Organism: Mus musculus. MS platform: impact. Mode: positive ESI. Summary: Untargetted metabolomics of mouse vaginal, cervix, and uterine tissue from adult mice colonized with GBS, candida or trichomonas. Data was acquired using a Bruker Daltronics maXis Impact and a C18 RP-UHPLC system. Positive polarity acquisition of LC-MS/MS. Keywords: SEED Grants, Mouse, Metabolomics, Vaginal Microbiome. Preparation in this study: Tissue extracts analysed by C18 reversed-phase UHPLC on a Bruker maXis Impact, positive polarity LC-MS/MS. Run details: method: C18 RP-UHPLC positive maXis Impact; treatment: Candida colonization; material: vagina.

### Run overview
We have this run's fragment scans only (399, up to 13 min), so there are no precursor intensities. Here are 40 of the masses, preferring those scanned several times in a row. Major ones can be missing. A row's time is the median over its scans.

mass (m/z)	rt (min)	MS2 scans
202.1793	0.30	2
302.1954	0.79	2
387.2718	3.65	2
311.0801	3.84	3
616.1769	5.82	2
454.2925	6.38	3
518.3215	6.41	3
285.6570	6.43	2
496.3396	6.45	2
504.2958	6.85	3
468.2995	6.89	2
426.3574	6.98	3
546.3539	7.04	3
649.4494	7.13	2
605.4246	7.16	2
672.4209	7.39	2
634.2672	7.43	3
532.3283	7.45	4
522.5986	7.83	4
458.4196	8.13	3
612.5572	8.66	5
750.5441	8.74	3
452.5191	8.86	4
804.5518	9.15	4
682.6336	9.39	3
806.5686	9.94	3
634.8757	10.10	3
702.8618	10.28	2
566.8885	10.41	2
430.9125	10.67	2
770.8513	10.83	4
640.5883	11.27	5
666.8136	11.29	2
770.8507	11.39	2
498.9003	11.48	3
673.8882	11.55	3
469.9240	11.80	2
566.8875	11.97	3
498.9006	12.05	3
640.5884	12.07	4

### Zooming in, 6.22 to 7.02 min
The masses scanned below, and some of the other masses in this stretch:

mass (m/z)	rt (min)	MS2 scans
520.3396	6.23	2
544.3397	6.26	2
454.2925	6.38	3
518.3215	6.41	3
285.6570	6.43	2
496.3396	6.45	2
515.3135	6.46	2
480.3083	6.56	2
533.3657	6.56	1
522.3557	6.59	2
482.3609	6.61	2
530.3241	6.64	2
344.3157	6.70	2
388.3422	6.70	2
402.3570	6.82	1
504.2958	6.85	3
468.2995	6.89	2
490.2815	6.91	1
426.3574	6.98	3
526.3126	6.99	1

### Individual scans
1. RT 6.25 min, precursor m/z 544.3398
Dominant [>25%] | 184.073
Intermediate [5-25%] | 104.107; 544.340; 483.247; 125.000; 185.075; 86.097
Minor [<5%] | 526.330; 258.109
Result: Likely the lipid LPC 20:4 (C28H50NO7P, [M+H]+).
Peak assignments:
86.097 C5H12N+
104.107 C5H14NO+
125.000 C2H6O4P+
184.073 C5H15NO4P+
544.340 C28H51NO7P+ (precursor)

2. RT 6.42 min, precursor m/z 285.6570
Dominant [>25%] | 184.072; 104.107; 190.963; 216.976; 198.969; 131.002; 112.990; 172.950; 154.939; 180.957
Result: Likely inorganic or metal-containing ion. A better scan would help confirm this.

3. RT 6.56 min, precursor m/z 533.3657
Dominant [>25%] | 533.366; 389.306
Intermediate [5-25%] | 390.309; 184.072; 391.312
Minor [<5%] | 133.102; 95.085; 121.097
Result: Fragments with one fitting formula: 133.102 C10H13+, 121.097 C4H13N2O2+, 95.085 C7H11+. Formula: undetermined. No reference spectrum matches.

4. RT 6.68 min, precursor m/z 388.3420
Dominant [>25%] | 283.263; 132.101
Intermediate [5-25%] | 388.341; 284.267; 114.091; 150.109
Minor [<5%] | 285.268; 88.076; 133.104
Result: Likely 2-[bis(2-hydroxyethyl)amino]ethyl hexadecanoate, CCCCCCCCCCCCCCCC(=O)OCCN(CCO)CCO or a close isomer (C22H45NO4, [M+H]+). Class: Fatty Acyls.
Peak assignments:
114.091 C6H12NO+
132.101 C6H14NO2+
283.263 C18H35O2+
388.341 C22H46NO4+ (precursor)

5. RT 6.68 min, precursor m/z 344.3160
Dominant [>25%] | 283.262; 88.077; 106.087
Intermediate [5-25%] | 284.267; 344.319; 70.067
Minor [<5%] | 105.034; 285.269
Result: Tentatively N,N-bis(2-hydroxyethyl)hexadecanamide, CCCCCCCCCCCCCCCC(=O)N(CCO)CCO or a related isomer (C20H41NO3, [M+H]+). Class: Fatty Acyls.
Structure candidates for C20H41NO3 [M+H]+, most likely first:
N,N-bis(2-hydroxyethyl)hexadecanamide, CCCCCCCCCCCCCCCC(=O)N(CCO)CCO 0.23
2-(2-hydroxyethylamino)ethyl hexadecanoate, CCCCCCCCCCCCCCCC(=O)OCCNCCO (in silico) 0.05
something else 0.72
Peak assignments:
106.087 C4H12NO2+
283.262 C18H35O2+ loss of C2H7NO
344.319 C20H42NO3+ (precursor)

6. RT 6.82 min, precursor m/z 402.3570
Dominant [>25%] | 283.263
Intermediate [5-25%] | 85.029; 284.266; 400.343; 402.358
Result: Tentatively 2-hexadecanoyloxyethyl-bis(2-hydroxyethyl)-methylazanium, CCCCCCCCCCCCCCCC(=O)OCC[N+](C)(CCO)CCO or a related isomer (C23H48NO4, [M]+).
Peak assignments:
85.029 C4H5O2+
283.263 C18H35O2+
402.358 C23H48NO4+ (precursor)

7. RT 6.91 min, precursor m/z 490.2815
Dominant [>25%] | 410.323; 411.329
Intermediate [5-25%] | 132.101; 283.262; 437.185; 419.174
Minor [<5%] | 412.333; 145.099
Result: C22H45NNaO7S+; most likely C22H45NO7S as [M+Na]+. No structure assigned.
Structure candidates for C22H45NO7S [M+Na]+, most likely first:
CCCCCCCCCCCCCCCC(=O)OCCN(CCO)CCOS(=O)(=O)O (in silico) 0.20
something else 0.80
Peak assignments:
132.101 C6H14NO2+
283.262 C18H35O2+
410.323 C22H45NNaO4+ loss of SO3

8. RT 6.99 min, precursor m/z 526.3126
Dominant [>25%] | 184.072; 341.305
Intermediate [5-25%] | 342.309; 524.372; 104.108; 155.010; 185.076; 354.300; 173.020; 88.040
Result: A weak lead: LPS 18:0, C24H48NO9P, [M+H]+.
Peak assignments:
88.040 C3H6NO2+
104.108 C5H14NO+
155.010 C3H8O5P+
184.072 C5H15NO4P+
341.305 C21H41O3+
354.300 C21H40NO3+

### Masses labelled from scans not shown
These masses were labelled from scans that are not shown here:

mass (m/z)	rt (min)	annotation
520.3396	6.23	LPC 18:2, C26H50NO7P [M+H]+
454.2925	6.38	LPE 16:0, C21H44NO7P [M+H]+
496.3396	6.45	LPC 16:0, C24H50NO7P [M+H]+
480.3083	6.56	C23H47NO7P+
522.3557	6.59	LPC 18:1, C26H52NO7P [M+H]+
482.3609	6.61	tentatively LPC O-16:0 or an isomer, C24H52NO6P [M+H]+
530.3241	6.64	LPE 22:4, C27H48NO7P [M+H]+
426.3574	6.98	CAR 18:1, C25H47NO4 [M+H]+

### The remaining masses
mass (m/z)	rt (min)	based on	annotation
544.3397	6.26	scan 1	likely LPC 20:4, C28H50NO7P [M+H]+
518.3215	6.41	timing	probably [M+Na]+ of the molecule that gives 496.3396 (LPC 16:0)
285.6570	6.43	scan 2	probably an inorganic or metal-containing ion
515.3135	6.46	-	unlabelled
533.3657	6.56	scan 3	unlabelled
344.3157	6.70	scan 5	tentatively N,N-bis(2-hydroxyethyl)hexadecanamide or an isomer, C20H41NO3 [M+H]+, usually a lab contaminant
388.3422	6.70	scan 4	likely 2-[bis(2-hydroxyethyl)amino]ethyl hexadecanoate or an isomer, C22H45NO4 [M+H]+, usually a lab contaminant
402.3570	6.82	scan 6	tentatively 2-hexadecanoyloxyethyl-bis(2-hydroxyethyl)-methylazanium or an isomer, C23H48NO4 [M]+, usually a lab contaminant
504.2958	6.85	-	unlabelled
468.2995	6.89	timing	probably [M+H]+ of the molecule that gives 490.2815 (C22H45NO7S)
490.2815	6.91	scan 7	probably C22H45NO7S [M+Na]+
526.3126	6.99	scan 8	tentatively LPS 18:0, C24H48NO9P [M+H]+

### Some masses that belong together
- At 6.45 min, 2 masses probably come from one molecule, LPC 16:0 (C24H50NO7P): 496.3396 [M+H]+ and 518.3215 [M+Na]+.
- At 6.91 min, 2 masses probably come from one molecule, C22H45NO7S: 490.2815 [M+Na]+ and 468.2995 [M+H]+.